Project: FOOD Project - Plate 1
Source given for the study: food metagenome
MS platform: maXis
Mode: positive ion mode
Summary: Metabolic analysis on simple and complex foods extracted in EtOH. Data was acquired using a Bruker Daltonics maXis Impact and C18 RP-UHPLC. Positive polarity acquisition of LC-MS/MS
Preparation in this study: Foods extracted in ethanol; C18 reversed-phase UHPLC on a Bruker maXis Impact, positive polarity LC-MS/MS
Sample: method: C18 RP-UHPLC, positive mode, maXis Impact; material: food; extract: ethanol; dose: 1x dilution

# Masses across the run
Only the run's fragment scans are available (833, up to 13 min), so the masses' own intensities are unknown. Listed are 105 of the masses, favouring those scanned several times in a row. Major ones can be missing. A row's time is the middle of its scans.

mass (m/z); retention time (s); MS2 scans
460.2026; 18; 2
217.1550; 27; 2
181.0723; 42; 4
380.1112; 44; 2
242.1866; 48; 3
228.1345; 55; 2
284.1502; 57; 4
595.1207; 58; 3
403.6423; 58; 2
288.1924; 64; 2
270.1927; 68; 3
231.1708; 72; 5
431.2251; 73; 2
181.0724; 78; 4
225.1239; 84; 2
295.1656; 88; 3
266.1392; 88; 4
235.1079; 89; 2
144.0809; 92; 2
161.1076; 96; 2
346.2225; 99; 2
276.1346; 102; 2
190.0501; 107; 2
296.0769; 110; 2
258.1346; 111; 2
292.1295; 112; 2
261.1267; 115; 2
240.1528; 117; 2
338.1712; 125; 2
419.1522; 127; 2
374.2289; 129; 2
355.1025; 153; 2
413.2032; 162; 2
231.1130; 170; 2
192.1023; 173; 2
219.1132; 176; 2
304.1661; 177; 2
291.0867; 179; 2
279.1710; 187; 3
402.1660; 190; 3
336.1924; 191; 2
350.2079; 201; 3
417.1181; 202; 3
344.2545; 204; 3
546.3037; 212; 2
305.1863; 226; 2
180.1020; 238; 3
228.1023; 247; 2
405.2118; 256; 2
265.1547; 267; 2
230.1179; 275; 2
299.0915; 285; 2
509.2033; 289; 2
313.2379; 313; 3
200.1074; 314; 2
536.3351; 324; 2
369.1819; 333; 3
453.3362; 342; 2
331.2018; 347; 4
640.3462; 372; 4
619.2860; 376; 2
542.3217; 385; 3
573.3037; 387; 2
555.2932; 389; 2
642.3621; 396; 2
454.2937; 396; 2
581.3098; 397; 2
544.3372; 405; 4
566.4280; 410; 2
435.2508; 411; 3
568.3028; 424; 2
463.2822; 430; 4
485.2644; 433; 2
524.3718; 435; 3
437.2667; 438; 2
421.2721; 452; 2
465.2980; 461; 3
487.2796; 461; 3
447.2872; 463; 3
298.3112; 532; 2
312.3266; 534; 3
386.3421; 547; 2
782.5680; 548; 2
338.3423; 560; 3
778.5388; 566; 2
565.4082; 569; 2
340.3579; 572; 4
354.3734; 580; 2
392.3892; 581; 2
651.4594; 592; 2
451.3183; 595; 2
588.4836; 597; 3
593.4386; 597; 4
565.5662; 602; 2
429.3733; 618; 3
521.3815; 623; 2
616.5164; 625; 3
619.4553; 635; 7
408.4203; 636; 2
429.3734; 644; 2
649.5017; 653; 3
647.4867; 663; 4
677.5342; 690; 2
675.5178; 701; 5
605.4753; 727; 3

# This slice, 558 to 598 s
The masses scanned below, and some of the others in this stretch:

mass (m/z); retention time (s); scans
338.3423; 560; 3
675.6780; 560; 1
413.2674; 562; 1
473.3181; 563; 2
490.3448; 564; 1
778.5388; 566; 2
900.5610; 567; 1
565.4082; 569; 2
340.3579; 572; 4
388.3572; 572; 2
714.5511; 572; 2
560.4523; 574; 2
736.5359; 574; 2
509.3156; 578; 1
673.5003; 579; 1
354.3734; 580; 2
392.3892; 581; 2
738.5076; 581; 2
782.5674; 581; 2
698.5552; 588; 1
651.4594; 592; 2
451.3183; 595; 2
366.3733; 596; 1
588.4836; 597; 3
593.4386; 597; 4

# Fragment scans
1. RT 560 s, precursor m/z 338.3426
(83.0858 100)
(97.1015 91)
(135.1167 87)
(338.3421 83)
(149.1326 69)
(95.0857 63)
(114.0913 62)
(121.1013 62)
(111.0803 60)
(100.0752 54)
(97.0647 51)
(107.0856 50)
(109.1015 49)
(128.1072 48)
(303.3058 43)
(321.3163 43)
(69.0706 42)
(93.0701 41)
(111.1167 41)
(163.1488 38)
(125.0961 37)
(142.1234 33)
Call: Ion formula C22H44NO+; adduct and structure open. (p = 1.00). Likely class: Fatty Acyls.
Peak formulas, by exact mass: 338.3421 C22H44NO+ precursor; 321.3163 C22H41O+ (loss of NH3); 303.3058 C22H39+ (loss of H2O + NH3); 163.1488 C12H19+; 149.1326 C11H17+; 142.1234 C8H16NO+; 135.1167 C10H15+; 128.1072 C7H14NO+; 125.0961 C8H13O+; 121.1013 C9H13+; 114.0913 C6H12NO+; 111.1167 C8H15+; 111.0803 C7H11O+; 109.1015 C8H13+; 107.0856 C8H11+; 100.0752 C5H10NO+; 97.1015 C7H13+; 97.0647 C6H9O+; 95.0857 C7H11+; 93.0701 C7H9+; 83.0858 C6H11+; 69.0706 C5H9+

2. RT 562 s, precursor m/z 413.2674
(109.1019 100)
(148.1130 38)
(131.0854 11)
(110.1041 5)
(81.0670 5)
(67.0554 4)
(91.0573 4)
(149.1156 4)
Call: Small ions: 131.0854 C10H11+, 109.1019 C8H13+.

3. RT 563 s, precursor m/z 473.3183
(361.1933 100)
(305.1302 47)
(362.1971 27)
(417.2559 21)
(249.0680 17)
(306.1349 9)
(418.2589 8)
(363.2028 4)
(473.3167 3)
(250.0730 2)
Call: Ion C29H46O3P+, likely [M+H]+ of C29H45O3P; structure open. (p = 0.94). Likely class: Benzene and substituted derivatives.
Peak formulas, by exact mass: 473.3167 C29H46O3P+ precursor; 417.2559 C25H38O3P+ (loss of C4H8); 361.1933 C21H30O3P+; 305.1302 C17H22O3P+; 249.0680 C13H14O3P+
Possible structures for C29H45O3P [M+H]+ (probability): CC(C)(C)c1ccc(OP(C)(=O)Oc2ccc(C(C)(C)C)cc2C(C)(C)C)c(C(C)(C)C)c1 25%; bis(2,4-ditert-butylphenyl) methyl phosphite, COP(Oc1ccc(C(C)(C)C)cc1C(C)(C)C)Oc1ccc(C(C)(C)C)cc1C(C)(C)C 14%; Cc1cc(C(C)(C)C)c(OP(O)Oc2ccc(C(C)(C)C)cc2C(C)(C)C)c(C(C)(C)C)c1 11%; not listed 50%

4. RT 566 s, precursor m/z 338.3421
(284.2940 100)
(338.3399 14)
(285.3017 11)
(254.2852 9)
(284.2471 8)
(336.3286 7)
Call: Ion formula C22H44NO+; adduct and structure open. (p = 0.98).
Peak formulas, by exact mass: 338.3399 C22H44NO+ precursor; 284.2940 C18H38NO+ (loss of C4H6); 254.2852 C17H36N+ (loss of C5H8O)
Possible structures for C22H43NO [M+H]+ (probability): N-cyclobutyloctadecanamide, CCCCCCCCCCCCCCCCCC(=O)NC1CCC1 13%; not listed 87%

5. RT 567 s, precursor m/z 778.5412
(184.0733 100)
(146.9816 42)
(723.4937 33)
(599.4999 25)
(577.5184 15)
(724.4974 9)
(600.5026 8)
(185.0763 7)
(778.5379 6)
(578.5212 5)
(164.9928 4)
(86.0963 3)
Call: Ion C44H77NO8P+, likely [M+H]+ of C44H76NO8P; structure open. (p = 0.93). Likely class: Glycerophospholipids.
Peak formulas, by exact mass: 778.5379 C44H77NO8P+ precursor; 577.5184 C37H69O4+; 184.0733 C5H15NO4P+

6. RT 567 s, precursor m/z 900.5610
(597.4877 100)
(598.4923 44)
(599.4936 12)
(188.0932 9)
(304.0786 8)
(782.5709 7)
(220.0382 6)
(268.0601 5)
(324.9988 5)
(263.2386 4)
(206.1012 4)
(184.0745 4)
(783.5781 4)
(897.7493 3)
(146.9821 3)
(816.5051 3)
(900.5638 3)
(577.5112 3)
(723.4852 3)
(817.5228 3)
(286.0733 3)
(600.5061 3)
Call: Ion formula C47H83NO13P+; adduct and structure open. (p = 0.98). Likely class: Glycerophospholipids.
Peak formulas, by exact mass: 900.5638 C47H83NO13P+ precursor; 782.5709 C44H81NO8P+; 304.0786 C8H19NO9P+; 268.0601 C15H10NO4+; 184.0745 C5H15NO4P+

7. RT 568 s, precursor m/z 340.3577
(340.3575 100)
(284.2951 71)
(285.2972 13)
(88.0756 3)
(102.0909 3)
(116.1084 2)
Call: [M+H]+ of C22H45NO; a weak lead is N-butyloctadecanamide, CCCCCCCCCCCCCCCCCC(=O)NCCCC or something close to it. (p = 0.51).
Peak formulas, by exact mass: 340.3575 C22H46NO+ precursor; 284.2951 C18H38NO+ (loss of C4H8); 102.0909 C5H12NO+; 88.0756 C4H10NO+
Possible structures for C22H45NO [M+H]+ (probability): N-butyloctadecanamide, CCCCCCCCCCCCCCCCCC(=O)NCCCC 13%; not listed 87%

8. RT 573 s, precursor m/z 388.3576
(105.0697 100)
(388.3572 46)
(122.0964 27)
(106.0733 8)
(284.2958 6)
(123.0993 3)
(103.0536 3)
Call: [M+H]+ of C26H45NO; a weak lead is N-(2-phenylethyl)octadecanamide, CCCCCCCCCCCCCCCCCC(=O)NCCc1ccccc1 or something close to it. The candidate was generated in silico. (p = 0.68). Likely class: Fatty Acyls.
Peak formulas, by exact mass: 388.3572 C26H46NO+ precursor; 284.2958 C18H38NO+; 122.0964 C8H12N+; 105.0697 C8H9+

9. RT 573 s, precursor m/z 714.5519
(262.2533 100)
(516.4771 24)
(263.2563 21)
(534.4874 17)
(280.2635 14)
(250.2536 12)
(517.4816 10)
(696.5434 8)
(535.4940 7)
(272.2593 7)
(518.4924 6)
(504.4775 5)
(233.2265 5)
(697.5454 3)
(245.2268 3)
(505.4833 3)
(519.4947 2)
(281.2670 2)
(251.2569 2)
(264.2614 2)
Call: Tentatively the lipid HexCer 34:2;O3 (C40H75NO9, [M+H]+). (p = 0.53).
Peak formulas, by exact mass: 696.5434 C40H74NO8+ (loss of H2O); 534.4874 C34H64NO3+; 518.4924 C34H64NO2+; 516.4771 C34H62NO2+; 504.4775 C33H62NO2+; 280.2635 C18H34NO+; 272.2593 C16H34NO2+; 262.2533 C18H32N+; 250.2536 C17H32N+; 233.2265 C17H29+

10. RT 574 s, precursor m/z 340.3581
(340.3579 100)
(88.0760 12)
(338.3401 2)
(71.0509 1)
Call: Ion C22H46NO+, likely [M+H]+ of C22H45NO; structure open. (p = 0.98).
Peak formulas, by exact mass: 340.3579 C22H46NO+ precursor; 88.0760 C4H10NO+
Possible structures for C22H45NO [M+H]+ (probability): N-octadecylbutanamide, CCCCCCCCCCCCCCCCCCNC(=O)CCC 35%; 4-octadecylmorpholine, CCCCCCCCCCCCCCCCCCN1CCOCC1 4%; Docosanamide, CCCCCCCCCCCCCCCCCCCCCC(N)=O 4%; 2-methyl-N-octadecylpropanamide, CCCCCCCCCCCCCCCCCCNC(=O)C(C)C 3%; not listed 54%

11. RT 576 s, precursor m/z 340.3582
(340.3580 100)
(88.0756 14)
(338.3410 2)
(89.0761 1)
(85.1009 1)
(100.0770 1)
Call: Ion formula C22H46NO+; adduct and structure open. (p = 0.98).
Peak formulas, by exact mass: 340.3580 C22H46NO+ precursor; 88.0756 C4H10NO+; 85.1009 C6H13+
Possible structures for C22H45NO [M+H]+ (probability): Docosanamide, CCCCCCCCCCCCCCCCCCCCCC(N)=O 24%; 4-(16-methylheptadecyl)morpholine, CC(C)CCCCCCCCCCCCCCCN1CCOCC1 6%; 4-octadecylmorpholine, CCCCCCCCCCCCCCCCCCN1CCOCC1 5%; not listed 65%

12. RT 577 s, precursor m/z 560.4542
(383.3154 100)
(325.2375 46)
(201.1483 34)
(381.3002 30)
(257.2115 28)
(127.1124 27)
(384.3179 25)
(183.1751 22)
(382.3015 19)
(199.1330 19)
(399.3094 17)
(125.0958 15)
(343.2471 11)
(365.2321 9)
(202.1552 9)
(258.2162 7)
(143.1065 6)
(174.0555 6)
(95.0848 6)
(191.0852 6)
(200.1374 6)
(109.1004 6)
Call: Small ions: 143.1065 C8H15O2+, 127.1124 C8H15O+. Candidate ion formulas, none certain: C31H62NO7+ 0.20.

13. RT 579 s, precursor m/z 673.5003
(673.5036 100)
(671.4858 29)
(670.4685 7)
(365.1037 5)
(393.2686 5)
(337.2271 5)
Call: Best ion formula, uncertain: C39H70NaO7+. A better scan would help confirm this.

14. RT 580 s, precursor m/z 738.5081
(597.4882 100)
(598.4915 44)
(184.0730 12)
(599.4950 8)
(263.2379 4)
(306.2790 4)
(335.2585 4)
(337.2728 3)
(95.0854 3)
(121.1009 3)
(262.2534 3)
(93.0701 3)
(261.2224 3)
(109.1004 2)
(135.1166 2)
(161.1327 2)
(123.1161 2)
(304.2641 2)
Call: Ion formula C41H73NO8P+; adduct and structure open. (p = 1.00). Likely class: Glycerophospholipids.
Peak formulas, by exact mass: 597.4882 C39H65O4+; 306.2790 C20H36NO+; 263.2379 C18H31O+; 184.0730 C5H15NO4P+

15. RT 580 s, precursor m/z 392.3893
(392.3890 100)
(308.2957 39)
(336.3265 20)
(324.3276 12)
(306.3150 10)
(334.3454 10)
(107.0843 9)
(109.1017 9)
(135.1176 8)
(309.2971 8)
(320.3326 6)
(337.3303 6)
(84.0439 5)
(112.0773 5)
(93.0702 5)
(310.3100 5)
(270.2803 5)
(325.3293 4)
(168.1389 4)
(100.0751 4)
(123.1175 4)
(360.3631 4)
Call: Best formula C26H49NO as [M+H]+; not identified further.
Peak formulas, by exact mass: 392.3890 C26H50NO+ precursor; 360.3631 C25H46N+ (loss of CH4O); 336.3265 C22H42NO+ (loss of C4H8); 324.3276 C21H42NO+ (loss of C5H8); 320.3326 C22H42N+ (loss of C4H8O); 310.3100 C20H40NO+ (loss of C6H10); 308.2957 C20H38NO+ (loss of C6H12); 306.3150 C21H40N+ (loss of C5H10O); 270.2803 C17H36NO+; 168.1389 C10H18NO+; 135.1176 C10H15+; 123.1175 C9H15+; 109.1017 C8H13+; 100.0751 C5H10NO+; 93.0702 C7H9+; 84.0439 C4H6NO+

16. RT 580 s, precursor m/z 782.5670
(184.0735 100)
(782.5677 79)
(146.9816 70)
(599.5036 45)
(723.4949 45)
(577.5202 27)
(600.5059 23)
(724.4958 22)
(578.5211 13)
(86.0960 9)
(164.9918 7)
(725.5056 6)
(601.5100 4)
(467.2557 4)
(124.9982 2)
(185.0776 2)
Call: Ion formula C42H82NNaO8P+; adduct and structure open. (p = 1.00). Likely class: Glycerophospholipids.
Peak formulas, by exact mass: 782.5677 C42H82NNaO8P+ precursor; 723.4949 C39H73NaO8P+ (loss of C3H9N); 577.5202 C37H69O4+; 164.9918 C2H7NaO5P+; 146.9816 C2H5NaO4P+; 86.0960 C5H12N+

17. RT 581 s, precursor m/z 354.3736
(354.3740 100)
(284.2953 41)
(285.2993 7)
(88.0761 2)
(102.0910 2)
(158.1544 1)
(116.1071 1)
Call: Ion C23H48NO+, likely [M+H]+ of C23H47NO; structure open. (p = 1.00). Likely class: Fatty Acyls.
Peak formulas, by exact mass: 354.3740 C23H48NO+ precursor; 284.2953 C18H38NO+ (loss of C5H10); 102.0910 C5H12NO+; 88.0761 C4H10NO+

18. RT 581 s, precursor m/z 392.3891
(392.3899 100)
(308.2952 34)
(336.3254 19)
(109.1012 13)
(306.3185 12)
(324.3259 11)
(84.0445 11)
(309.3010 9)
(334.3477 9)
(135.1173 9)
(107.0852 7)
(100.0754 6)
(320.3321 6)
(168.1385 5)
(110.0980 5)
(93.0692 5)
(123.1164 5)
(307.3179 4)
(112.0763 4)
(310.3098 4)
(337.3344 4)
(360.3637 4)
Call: Ion C26H50NO+; neutral C26H49NO, RDBE 3; structure open.
Peak formulas, by exact mass: 392.3899 C26H50NO+ precursor; 360.3637 C25H46N+ (loss of CH4O); 336.3254 C22H42NO+ (loss of C4H8); 334.3477 C23H44N+ (loss of C3H6O); 324.3259 C21H42NO+ (loss of C5H8); 320.3321 C22H42N+ (loss of C4H8O); 310.3098 C20H40NO+ (loss of C6H10); 308.2952 C20H38NO+ (loss of C6H12); 168.1385 C10H18NO+; 135.1173 C10H15+; 123.1164 C9H15+; 112.0763 C6H10NO+; 109.1012 C8H13+; 107.0852 C8H11+; 100.0754 C5H10NO+; 93.0692 C7H9+; 84.0445 C4H6NO+

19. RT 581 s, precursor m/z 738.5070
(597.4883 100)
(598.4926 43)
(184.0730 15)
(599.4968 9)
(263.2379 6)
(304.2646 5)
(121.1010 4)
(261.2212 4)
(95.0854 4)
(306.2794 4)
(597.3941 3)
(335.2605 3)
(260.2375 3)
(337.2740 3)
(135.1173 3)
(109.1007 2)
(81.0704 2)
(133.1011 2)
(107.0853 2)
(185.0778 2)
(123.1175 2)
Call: Ion formula C41H73NO8P+; adduct and structure open. (p = 1.00). Likely class: Glycerophospholipids.
Peak formulas, by exact mass: 597.4883 C39H65O4+; 304.2646 C20H34NO+; 263.2379 C18H31O+; 184.0730 C5H15NO4P+; 121.1010 C9H13+

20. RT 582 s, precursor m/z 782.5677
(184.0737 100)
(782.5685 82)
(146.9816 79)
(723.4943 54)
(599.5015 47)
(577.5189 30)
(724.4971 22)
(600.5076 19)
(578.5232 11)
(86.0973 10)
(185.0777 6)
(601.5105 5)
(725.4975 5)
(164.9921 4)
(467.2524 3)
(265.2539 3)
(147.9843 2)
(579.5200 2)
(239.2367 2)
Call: Ion formula C42H82NNaO8P+; adduct and structure open. (p = 0.97). Likely class: Glycerophospholipids.
Peak formulas, by exact mass: 782.5685 C42H82NNaO8P+ precursor; 723.4943 C39H73NaO8P+ (loss of C3H9N); 599.5015 C37H68NaO4+; 164.9921 C2H7NaO5P+; 146.9816 C2H5NaO4P+; 86.0973 C5H12N+

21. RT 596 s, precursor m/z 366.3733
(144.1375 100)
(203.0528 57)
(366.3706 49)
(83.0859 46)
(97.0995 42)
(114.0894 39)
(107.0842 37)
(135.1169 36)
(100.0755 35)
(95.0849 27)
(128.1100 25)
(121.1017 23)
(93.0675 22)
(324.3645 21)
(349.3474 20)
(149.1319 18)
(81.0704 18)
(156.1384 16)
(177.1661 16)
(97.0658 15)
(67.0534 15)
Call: Ion C24H48NO+, likely [M+H]+ of C24H47NO; structure open. A better scan would help confirm this. (p = 0.70).
Peak formulas, by exact mass: 366.3706 C24H48NO+ precursor; 349.3474 C24H45O+ (loss of NH3); 156.1384 C9H18NO+; 149.1319 C11H17+; 144.1375 C8H18NO+; 135.1169 C10H15+; 121.1017 C9H13+; 100.0755 C5H10NO+; 97.0658 C6H9O+; 95.0849 C7H11+; 83.0859 C6H11+; 81.0704 C6H9+; 67.0534 C5H7+

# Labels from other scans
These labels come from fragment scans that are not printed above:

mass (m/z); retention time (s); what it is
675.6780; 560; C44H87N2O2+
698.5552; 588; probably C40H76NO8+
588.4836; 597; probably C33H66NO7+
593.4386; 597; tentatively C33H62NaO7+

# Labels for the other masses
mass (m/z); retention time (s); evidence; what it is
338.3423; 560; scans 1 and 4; C22H44NO+
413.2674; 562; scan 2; not assigned
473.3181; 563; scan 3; probably C29H45O3P [M+H]+
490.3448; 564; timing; probably [M+NH4]+ of the molecule that gives 473.3181 (C29H45O3P)
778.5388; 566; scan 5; probably C44H76NO8P [M+H]+
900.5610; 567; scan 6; C47H83NO13P+
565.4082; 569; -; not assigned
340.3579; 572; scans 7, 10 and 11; tentatively N-butyloctadecanamide or an isomer, C22H45NO [M+H]+
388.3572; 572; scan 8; tentatively N-(2-phenylethyl)octadecanamide or an isomer, C26H45NO [M+H]+
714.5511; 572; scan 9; tentatively HexCer 34:2;O3, C40H75NO9 [M+H]+
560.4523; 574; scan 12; not assigned
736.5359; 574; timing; probably [M+Na]+ of the molecule that gives 714.5511 (tentatively HexCer 34:2;O3)
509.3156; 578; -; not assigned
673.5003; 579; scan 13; tentatively C39H70NaO7+
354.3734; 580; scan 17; probably C23H47NO [M+H]+
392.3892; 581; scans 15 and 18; probably C26H49NO [M+H]+
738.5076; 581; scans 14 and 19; C41H73NO8P+
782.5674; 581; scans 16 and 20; C42H82NNaO8P+
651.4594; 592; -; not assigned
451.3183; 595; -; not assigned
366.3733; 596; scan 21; probably C24H47NO [M+H]+

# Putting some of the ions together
- At 563 s, 2 masses probably come from one molecule, C29H45O3P: 473.3181 [M+H]+ and 490.3448 [M+NH4]+.
- At 572 s, 2 masses probably come from one molecule, tentatively HexCer 34:2;O3 (C40H75NO9): 714.5511 [M+H]+ and 736.5359 [M+Na]+.